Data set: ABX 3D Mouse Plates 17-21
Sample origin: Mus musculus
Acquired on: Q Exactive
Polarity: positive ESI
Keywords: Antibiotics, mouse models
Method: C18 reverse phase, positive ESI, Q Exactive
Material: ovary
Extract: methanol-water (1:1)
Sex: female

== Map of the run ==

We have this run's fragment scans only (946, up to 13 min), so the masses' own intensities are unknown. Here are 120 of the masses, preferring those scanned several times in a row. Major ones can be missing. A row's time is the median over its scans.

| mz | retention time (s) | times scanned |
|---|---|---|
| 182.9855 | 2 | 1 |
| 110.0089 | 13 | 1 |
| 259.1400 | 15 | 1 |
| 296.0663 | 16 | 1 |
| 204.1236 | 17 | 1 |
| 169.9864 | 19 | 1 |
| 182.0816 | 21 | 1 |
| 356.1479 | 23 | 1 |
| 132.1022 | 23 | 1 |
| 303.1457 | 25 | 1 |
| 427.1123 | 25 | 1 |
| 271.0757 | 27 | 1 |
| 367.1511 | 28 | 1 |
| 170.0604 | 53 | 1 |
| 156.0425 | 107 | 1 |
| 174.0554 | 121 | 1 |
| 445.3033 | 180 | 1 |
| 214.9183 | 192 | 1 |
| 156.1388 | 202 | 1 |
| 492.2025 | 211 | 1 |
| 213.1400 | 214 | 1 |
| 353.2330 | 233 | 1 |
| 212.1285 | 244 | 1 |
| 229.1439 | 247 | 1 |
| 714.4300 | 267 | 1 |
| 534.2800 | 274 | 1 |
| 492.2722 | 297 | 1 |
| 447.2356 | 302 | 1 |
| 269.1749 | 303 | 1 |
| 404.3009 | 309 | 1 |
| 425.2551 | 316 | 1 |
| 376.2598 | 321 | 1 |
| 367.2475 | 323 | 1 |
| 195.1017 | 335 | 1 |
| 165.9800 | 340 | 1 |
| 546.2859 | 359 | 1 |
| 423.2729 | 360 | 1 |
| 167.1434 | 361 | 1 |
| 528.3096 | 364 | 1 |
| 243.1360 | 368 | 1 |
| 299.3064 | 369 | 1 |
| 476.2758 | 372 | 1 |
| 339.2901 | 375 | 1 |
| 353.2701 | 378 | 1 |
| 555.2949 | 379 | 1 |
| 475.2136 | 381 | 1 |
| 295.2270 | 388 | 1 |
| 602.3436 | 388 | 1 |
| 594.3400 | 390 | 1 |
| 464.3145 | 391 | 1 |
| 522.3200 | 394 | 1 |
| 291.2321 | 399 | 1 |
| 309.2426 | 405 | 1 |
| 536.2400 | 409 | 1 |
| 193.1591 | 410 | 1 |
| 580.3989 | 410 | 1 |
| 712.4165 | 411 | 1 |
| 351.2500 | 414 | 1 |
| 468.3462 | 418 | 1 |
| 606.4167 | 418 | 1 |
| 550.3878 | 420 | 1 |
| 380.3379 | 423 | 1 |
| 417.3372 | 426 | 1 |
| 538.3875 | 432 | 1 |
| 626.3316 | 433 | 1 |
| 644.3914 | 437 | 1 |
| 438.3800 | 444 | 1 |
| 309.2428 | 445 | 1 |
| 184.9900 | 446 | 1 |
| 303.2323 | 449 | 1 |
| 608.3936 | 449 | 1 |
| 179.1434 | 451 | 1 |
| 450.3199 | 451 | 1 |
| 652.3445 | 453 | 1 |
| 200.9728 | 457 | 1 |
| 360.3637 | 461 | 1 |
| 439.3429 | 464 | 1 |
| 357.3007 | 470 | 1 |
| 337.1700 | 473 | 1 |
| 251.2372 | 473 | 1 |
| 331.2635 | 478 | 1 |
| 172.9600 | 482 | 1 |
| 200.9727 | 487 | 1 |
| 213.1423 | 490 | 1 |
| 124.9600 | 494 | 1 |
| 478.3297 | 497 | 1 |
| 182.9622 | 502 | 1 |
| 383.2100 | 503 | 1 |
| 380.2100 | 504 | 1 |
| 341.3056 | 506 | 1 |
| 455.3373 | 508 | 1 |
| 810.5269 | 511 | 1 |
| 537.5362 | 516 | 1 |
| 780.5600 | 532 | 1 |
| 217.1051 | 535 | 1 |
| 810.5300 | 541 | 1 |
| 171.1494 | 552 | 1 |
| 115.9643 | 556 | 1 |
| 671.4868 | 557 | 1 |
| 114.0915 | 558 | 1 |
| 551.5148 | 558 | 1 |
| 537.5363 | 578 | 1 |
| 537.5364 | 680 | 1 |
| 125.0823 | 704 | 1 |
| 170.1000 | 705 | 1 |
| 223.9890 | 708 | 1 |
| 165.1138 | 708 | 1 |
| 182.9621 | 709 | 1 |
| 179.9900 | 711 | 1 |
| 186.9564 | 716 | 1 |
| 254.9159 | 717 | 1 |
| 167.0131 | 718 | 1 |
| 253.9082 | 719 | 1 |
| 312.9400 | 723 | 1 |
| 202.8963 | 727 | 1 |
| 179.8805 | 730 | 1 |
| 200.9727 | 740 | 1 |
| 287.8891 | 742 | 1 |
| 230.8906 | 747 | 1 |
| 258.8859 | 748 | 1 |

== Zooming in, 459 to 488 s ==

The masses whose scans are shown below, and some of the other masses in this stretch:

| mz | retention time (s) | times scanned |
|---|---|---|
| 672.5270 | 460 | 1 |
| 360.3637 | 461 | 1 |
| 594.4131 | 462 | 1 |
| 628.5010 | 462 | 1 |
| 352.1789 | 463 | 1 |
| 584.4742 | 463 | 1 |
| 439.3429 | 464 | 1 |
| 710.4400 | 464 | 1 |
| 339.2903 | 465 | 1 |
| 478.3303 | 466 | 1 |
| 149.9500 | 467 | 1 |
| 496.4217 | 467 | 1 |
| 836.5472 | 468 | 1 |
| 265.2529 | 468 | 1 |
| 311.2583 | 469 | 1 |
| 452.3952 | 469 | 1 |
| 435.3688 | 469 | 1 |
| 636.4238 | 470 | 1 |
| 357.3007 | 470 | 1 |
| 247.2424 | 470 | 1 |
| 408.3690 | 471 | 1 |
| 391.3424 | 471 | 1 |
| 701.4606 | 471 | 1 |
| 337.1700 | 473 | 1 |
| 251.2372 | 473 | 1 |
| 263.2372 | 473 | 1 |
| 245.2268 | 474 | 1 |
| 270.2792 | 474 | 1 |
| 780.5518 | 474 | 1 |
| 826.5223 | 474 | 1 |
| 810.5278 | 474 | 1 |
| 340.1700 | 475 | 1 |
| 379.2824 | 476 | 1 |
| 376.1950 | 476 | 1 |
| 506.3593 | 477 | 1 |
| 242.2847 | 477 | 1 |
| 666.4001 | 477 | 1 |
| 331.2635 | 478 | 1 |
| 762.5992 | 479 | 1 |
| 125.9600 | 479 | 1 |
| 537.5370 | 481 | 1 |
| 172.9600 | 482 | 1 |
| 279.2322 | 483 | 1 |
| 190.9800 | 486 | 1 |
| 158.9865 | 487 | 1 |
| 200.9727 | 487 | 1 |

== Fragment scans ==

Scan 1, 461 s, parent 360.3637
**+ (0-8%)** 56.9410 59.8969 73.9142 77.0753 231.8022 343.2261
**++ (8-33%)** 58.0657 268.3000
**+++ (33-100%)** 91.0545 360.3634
Cetalkonium, CCCCCCCCCCCCCCCC[N+](C)(C)Cc1ccccc1 or a close isomer (C25H46N, [M]+). Class: Benzene and substituted derivatives.
Peak assignments:
360.3634 = C25H46N+ precursor
268.3000 = C18H38N+ loss of C7H8
91.0545 = C7H7+
58.0657 = C3H8N+

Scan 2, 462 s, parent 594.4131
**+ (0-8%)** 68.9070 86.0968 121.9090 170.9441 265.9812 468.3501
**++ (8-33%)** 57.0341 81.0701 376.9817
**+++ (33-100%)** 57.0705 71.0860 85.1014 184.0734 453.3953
Ion formula probably C30H61NO8P+. Class: Glycerophospholipids.
Peak assignments:
453.3953 = C28H53O4+
184.0734 = C5H15NO4P+
86.0968 = C5H12N+
85.1014 = C6H13+
81.0701 = C6H9+
71.0860 = C5H11+
57.0705 = C4H9+
57.0341 = C3H5O+

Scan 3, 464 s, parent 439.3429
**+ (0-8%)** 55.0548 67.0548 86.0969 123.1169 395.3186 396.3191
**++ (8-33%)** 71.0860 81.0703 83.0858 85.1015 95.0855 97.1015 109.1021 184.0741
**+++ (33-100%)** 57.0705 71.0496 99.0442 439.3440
The ion is C26H47O5+.
Peak assignments:
439.3440 = C26H47O5+ precursor
123.1169 = C9H15+
109.1021 = C8H13+
99.0442 = C5H7O2+
97.1015 = C7H13+
95.0855 = C7H11+
85.1015 = C6H13+
83.0858 = C6H11+
81.0703 = C6H9+
71.0860 = C5H11+
71.0496 = C4H7O+
67.0548 = C5H7+
57.0705 = C4H9+
55.0548 = C4H7+

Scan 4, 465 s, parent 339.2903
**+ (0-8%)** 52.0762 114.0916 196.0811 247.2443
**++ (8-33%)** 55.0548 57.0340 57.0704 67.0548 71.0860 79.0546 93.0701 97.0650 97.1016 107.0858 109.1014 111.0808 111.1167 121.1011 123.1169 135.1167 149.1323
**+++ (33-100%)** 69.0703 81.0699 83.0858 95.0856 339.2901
Likely formula C21H40O4 ([M+H-H2O]+, ion C21H39O3+). Class: Glycerolipids.
Peak assignments:
339.2901 = C21H39O3+ precursor
149.1323 = C11H17+
135.1167 = C10H15+
123.1169 = C9H15+
121.1011 = C9H13+
111.1167 = C8H15+
111.0808 = C7H11O+
109.1014 = C8H13+
107.0858 = C8H11+
97.1016 = C7H13+
97.0650 = C6H9O+
95.0856 = C7H11+
93.0701 = C7H9+
83.0858 = C6H11+
81.0699 = C6H9+
79.0546 = C6H7+
71.0860 = C5H11+
69.0703 = C5H9+
67.0548 = C5H7+
57.0704 = C4H9+
57.0340 = C3H5O+
55.0548 = C4H7+

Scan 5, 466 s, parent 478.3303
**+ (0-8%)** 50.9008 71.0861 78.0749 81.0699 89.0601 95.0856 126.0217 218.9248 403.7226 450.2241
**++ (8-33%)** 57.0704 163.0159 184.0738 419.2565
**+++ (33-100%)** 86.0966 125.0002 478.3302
The ion is C24H49NO6P+. Class: Glycerophospholipids.
Peak assignments:
478.3302 = C24H49NO6P+ precursor
419.2565 = C21H40O6P+ loss of C3H9N
184.0738 = C5H15NO4P+
163.0159 = C5H8O4P+
125.0002 = C2H6O4P+
95.0856 = C7H11+
86.0966 = C5H12N+
81.0699 = C6H9+
71.0861 = C5H11+
57.0704 = C4H9+

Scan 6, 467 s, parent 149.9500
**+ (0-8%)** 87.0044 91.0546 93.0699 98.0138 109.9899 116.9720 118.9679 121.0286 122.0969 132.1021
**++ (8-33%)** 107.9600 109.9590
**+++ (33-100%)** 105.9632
Likely inorganic or metal-containing ion.

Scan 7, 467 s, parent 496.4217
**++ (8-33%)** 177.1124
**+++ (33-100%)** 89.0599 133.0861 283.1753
Likely formula C26H54O7 ([M+NH4]+, ion C26H58NO7+). Class: Organooxygen compounds.
Peak assignments:
283.1753 = C12H27O7+

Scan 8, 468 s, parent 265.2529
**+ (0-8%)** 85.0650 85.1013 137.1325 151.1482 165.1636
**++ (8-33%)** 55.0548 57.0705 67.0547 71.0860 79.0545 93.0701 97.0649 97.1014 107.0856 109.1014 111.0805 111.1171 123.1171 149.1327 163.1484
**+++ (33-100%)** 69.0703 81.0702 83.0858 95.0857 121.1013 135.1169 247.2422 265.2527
The ion is C18H33O+. Class: Fatty Acyls.
Peak assignments:
265.2527 = C18H33O+ precursor
247.2422 = C18H31+ loss of H2O
165.1636 = C12H21+
163.1484 = C12H19+
151.1482 = C11H19+
149.1327 = C11H17+
137.1325 = C10H17+
135.1169 = C10H15+
123.1171 = C9H15+
121.1013 = C9H13+
111.1171 = C8H15+
111.0805 = C7H11O+
109.1014 = C8H13+
107.0856 = C8H11+
97.1014 = C7H13+
97.0649 = C6H9O+
95.0857 = C7H11+
93.0701 = C7H9+
85.1013 = C6H13+
85.0650 = C5H9O+
83.0858 = C6H11+
81.0702 = C6H9+
79.0545 = C6H7+
71.0860 = C5H11+
69.0703 = C5H9+
67.0547 = C5H7+
57.0705 = C4H9+
55.0548 = C4H7+

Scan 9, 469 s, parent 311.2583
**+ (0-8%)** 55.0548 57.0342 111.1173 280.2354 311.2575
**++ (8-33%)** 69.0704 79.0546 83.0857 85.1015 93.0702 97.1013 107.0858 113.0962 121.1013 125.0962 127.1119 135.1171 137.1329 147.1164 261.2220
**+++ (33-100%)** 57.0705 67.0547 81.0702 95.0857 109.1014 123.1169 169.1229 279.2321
The ion is C19H35O3+. Class: Fatty Acyls.
Peak assignments:
311.2575 = C19H35O3+ precursor
279.2321 = C18H31O2+ loss of CH4O
261.2220 = C18H29O+
169.1229 = C10H17O2+
147.1164 = C11H15+
137.1329 = C10H17+
135.1171 = C10H15+
127.1119 = C8H15O+
125.0962 = C8H13O+
123.1169 = C9H15+
121.1013 = C9H13+
113.0962 = C7H13O+
111.1173 = C8H15+
109.1014 = C8H13+
107.0858 = C8H11+
97.1013 = C7H13+
95.0857 = C7H11+
93.0702 = C7H9+
85.1015 = C6H13+
83.0857 = C6H11+
81.0702 = C6H9+
79.0546 = C6H7+
69.0704 = C5H9+
67.0547 = C5H7+
57.0705 = C4H9+
57.0342 = C3H5O+
55.0548 = C4H7+

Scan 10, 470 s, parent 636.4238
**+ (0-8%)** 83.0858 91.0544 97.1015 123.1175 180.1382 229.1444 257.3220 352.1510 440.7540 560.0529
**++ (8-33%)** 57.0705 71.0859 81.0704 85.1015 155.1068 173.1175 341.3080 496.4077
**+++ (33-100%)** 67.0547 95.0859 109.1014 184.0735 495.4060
The ion is C32H63NO9P+. Class: Glycerophospholipids.
Peak assignments:
495.4060 = C30H55O5+
229.1444 = C12H21O4+
184.0735 = C5H15NO4P+
180.1382 = C11H18NO+
173.1175 = C9H17O3+
155.1068 = C9H15O2+
123.1175 = C9H15+
109.1014 = C8H13+
97.1015 = C7H13+
95.0859 = C7H11+
91.0544 = C7H7+
85.1015 = C6H13+
83.0858 = C6H11+
81.0704 = C6H9+
71.0859 = C5H11+
67.0547 = C5H7+
57.0705 = C4H9+

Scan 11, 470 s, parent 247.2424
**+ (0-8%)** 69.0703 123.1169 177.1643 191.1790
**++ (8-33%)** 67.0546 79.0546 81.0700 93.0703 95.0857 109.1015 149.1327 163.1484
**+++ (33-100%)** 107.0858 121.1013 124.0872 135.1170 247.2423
The ion is C18H31+.
Peak assignments:
247.2423 = C18H31+ precursor
191.1790 = C14H23+ loss of C4H8
177.1643 = C13H21+ loss of C5H10
163.1484 = C12H19+ loss of C6H12
149.1327 = C11H17+ loss of C7H14
135.1170 = C10H15+
123.1169 = C9H15+
121.1013 = C9H13+
109.1015 = C8H13+
107.0858 = C8H11+
95.0857 = C7H11+
93.0703 = C7H9+
81.0700 = C6H9+
79.0546 = C6H7+
69.0703 = C5H9+
67.0546 = C5H7+

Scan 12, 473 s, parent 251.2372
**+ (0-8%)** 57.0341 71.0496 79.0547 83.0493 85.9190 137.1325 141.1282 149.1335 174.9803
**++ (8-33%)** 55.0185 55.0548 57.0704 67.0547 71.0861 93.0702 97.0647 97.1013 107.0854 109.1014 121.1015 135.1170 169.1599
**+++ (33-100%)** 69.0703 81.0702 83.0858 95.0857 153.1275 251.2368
The ion is C17H31O+. Class: Organooxygen compounds.
Peak assignments:
251.2368 = C17H31O+ precursor
169.1599 = C11H21O+ loss of C6H10
153.1275 = C10H17O+ loss of C7H14
149.1335 = C11H17+
141.1282 = C9H17O+
137.1325 = C10H17+
135.1170 = C10H15+
121.1015 = C9H13+
109.1014 = C8H13+
107.0854 = C8H11+
97.1013 = C7H13+
97.0647 = C6H9O+
95.0857 = C7H11+
93.0702 = C7H9+
83.0858 = C6H11+
83.0493 = C5H7O+
81.0702 = C6H9+
79.0547 = C6H7+
71.0861 = C5H11+
71.0496 = C4H7O+
69.0703 = C5H9+
67.0547 = C5H7+
57.0704 = C4H9+
57.0341 = C3H5O+
55.0548 = C4H7+
55.0185 = C3H3O+

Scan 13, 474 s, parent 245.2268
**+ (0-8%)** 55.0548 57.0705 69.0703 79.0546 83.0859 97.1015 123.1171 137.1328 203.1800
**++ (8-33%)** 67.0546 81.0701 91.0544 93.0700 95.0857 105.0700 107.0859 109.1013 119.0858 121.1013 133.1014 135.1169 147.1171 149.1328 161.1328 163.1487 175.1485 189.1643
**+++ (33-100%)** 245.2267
The ion is C18H29+.
Peak assignments:
245.2267 = C18H29+ precursor
203.1800 = C15H23+ loss of C3H6
189.1643 = C14H21+ loss of C4H8
175.1485 = C13H19+ loss of C5H10
163.1487 = C12H19+ loss of C6H10
161.1328 = C12H17+ loss of C6H12
149.1328 = C11H17+ loss of C7H12
147.1171 = C11H15+ loss of C7H14
137.1328 = C10H17+
135.1169 = C10H15+
133.1014 = C10H13+
123.1171 = C9H15+
121.1013 = C9H13+
119.0858 = C9H11+
109.1013 = C8H13+
107.0859 = C8H11+
105.0700 = C8H9+
97.1015 = C7H13+
95.0857 = C7H11+
93.0700 = C7H9+
91.0544 = C7H7+
83.0859 = C6H11+
81.0701 = C6H9+
79.0546 = C6H7+
69.0703 = C5H9+
67.0546 = C5H7+
57.0705 = C4H9+
55.0548 = C4H7+

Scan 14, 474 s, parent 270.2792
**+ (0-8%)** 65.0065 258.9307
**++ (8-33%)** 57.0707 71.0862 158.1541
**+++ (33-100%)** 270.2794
Likely formula C17H35NO ([M+H]+, ion C17H36NO+).
Peak assignments:
270.2794 = C17H36NO+ precursor
158.1541 = C9H20NO+
71.0862 = C5H11+
57.0707 = C4H9+
Structure candidates for C17H35NO [M+H]+, most likely first:
N,N-bis(2-ethylhexyl)formamide, CCCCC(CC)CN(C=O)CC(CC)CCCC: 0.28
N,N-dioctylformamide, CCCCCCCCN(C=O)CCCCCCCC: 0.06
N-octylnonanamide, CCCCCCCCNC(=O)CCCCCCCC: 0.04
none of these: 0.62

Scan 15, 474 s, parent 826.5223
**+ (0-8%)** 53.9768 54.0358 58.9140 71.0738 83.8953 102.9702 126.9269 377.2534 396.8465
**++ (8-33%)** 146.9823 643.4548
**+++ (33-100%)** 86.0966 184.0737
Likely formula C42H78NO11P ([M+Na]+, ion C42H78NNaO11P+). Class: Glycerophospholipids.
Peak assignments:
377.2534 = C19H37O7+
146.9823 = C2H5NaO4P+
86.0966 = C5H12N+
Structure candidates for C42H78NO11P [M+Na]+, most likely first:
CCCCCCCCCCCCCCCC(=O)OCC(COP(=O)([O-])OCC[N+](C)(C)C)OC(=O)CC=CCC1C(O)CC(O)C1C=CC(O)CCCCC: 0.20
CCCCC=CCCCCCCCC(=O)OCC(COP(=O)([O-])OCC[N+](C)(C)C)OC(=O)CCCCCCC1C(O)CC(O)C1C=CC(O)CCCCC: 0.10
CCCCC=CCCCCCCCC(=O)OC(COC(=O)CCCCCCC1C(O)CC(O)C1C=CC(O)CCCCC)COP(=O)([O-])OCC[N+](C)(C)C: 0.07
CCCCCCCCCCCCCCCC(=O)OC(COC(=O)CC=CCC1C(O)CC(O)C1C=CC(O)CCCCC)COP(=O)([O-])OCC[N+](C)(C)C: 0.07
none of these: 0.56

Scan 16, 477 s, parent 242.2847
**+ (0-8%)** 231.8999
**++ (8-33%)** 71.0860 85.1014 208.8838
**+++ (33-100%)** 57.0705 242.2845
The ion is C16H36N+. Class: Organonitrogen compounds.
Peak assignments:
242.2845 = C16H36N+ precursor
85.1014 = C6H13+
71.0860 = C5H11+
57.0705 = C4H9+

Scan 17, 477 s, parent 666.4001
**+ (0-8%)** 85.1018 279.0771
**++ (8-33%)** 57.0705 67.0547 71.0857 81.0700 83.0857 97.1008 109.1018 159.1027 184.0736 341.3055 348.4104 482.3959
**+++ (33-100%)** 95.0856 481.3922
A weak lead: PS 26:1;O, C32H60NO11P, [M+H]+.
Peak assignments:
341.3055 = C21H41O3+
184.0736 = C5H15NO4P+
159.1027 = C8H15O3+
109.1018 = C8H13+
97.1008 = C7H13+
95.0856 = C7H11+
85.1018 = C6H13+
83.0857 = C6H11+
81.0700 = C6H9+
71.0857 = C5H11+
67.0547 = C5H7+
57.0705 = C4H9+

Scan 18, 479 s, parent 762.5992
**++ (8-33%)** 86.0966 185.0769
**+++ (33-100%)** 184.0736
Fragments are those of a phosphatidylcholine. Mass fits PC 34:0, C42H84NO8P, as [M+H]+.
Peak assignments:
184.0736 = C5H15NO4P+
86.0966 = C5H12N+

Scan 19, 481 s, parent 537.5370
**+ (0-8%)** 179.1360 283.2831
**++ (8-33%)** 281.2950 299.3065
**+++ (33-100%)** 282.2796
[M+H]+ of C34H68N2O2; a weak lead is N-[2-(hexadecanoylamino)ethyl]hexadecanamide, CCCCCCCCCCCCCCCC(=O)NCCNC(=O)CCCCCCCCCCCCCCC or something close to it. Class: Fatty Acyls.
Peak assignments:
299.3065 = C18H39N2O+
282.2796 = C18H36NO+
281.2950 = C18H37N2+
Structure candidates for C34H68N2O2 [M+H]+, most likely first:
N-[2-(hexadecanoylamino)ethyl]hexadecanamide, CCCCCCCCCCCCCCCC(=O)NCCNC(=O)CCCCCCCCCCCCCCC: 0.39
none of these: 0.61

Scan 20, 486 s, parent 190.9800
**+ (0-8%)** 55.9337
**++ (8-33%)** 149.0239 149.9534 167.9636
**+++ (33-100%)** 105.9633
Likely inorganic or metal-containing ion.

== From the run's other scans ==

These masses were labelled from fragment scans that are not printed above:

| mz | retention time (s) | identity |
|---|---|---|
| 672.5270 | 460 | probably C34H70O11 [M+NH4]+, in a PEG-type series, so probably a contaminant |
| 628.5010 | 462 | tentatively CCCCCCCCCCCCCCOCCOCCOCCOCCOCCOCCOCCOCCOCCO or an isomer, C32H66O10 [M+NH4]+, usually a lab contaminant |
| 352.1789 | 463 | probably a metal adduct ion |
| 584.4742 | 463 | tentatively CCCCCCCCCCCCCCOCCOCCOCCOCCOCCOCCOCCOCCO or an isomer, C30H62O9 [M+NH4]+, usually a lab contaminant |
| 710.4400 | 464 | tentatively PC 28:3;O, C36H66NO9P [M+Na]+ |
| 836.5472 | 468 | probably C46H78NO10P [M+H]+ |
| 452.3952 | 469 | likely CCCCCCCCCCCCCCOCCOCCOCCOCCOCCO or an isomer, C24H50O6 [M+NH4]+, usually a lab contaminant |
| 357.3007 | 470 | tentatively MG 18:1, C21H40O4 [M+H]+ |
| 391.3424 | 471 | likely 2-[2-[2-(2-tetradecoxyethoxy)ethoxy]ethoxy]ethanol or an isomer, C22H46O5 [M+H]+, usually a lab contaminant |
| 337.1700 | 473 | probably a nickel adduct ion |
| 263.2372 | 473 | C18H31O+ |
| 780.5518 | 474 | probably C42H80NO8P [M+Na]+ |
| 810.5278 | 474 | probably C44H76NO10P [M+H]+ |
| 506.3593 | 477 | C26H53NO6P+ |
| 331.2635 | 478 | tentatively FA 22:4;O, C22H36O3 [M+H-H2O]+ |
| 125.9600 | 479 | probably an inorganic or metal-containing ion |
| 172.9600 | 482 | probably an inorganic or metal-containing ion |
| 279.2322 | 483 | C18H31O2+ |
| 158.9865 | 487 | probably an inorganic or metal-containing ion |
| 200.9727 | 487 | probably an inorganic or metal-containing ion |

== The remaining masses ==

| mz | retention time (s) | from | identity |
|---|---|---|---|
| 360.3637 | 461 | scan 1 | Cetalkonium or an isomer, C25H46N [M]+, usually a lab contaminant |
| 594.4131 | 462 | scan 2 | tentatively C30H61NO8P+ |
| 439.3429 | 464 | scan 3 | C26H47O5+ |
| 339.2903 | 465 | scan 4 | probably C21H40O4 [M+H-H2O]+ |
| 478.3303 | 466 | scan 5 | C24H49NO6P+ |
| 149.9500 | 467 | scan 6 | probably an inorganic or metal-containing ion |
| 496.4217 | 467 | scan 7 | probably C26H54O7 [M+NH4]+, in a PEG-type series, so probably a contaminant |
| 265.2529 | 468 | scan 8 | C18H33O+ |
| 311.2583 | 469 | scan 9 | C19H35O3+ |
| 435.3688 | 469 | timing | probably [M+H]+ of the molecule that gives 452.3952 (likely CCCCCCCCCCCCCCOCCOCCOCCOCCOCCO or an isomer), usually a lab contaminant |
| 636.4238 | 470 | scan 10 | C32H63NO9P+ |
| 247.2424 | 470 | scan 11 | C18H31+ |
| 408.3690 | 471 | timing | probably [M+NH4]+ of the molecule that gives 391.3424 (C22H46O5), usually a lab contaminant |
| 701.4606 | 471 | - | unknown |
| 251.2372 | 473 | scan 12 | C17H31O+ |
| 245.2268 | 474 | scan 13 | C18H29+ |
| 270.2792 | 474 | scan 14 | probably C17H35NO [M+H]+ |
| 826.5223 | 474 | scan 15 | probably C42H78NO11P [M+Na]+ |
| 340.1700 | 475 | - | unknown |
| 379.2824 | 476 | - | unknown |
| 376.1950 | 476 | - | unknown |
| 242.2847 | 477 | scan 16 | C16H36N+ |
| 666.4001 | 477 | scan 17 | tentatively PS 26:1;O, C32H60NO11P [M+H]+ |
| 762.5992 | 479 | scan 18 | PC 34:0, C42H84NO8P [M+H]+ |
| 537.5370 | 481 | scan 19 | tentatively N-[2-(hexadecanoylamino)ethyl]hexadecanamide or an isomer, C34H68N2O2 [M+H]+, usually a lab contaminant |
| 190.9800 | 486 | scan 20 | probably an inorganic or metal-containing ion |

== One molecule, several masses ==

- At 469 s, 2 masses probably come from one molecule, likely CCCCCCCCCCCCCCOCCOCCOCCOCCOCCO or an isomer (C24H50O6), usually a lab contaminant: 452.3952 [M+NH4]+ and 435.3688 [M+H]+.
- At 471 s, 2 masses probably come from one molecule, likely 2-[2-[2-(2-tetradecoxyethoxy)ethoxy]ethoxy]ethanol or an isomer (C22H46O5), usually a lab contaminant: 391.3424 [M+H]+ and 408.3690 [M+NH4]+.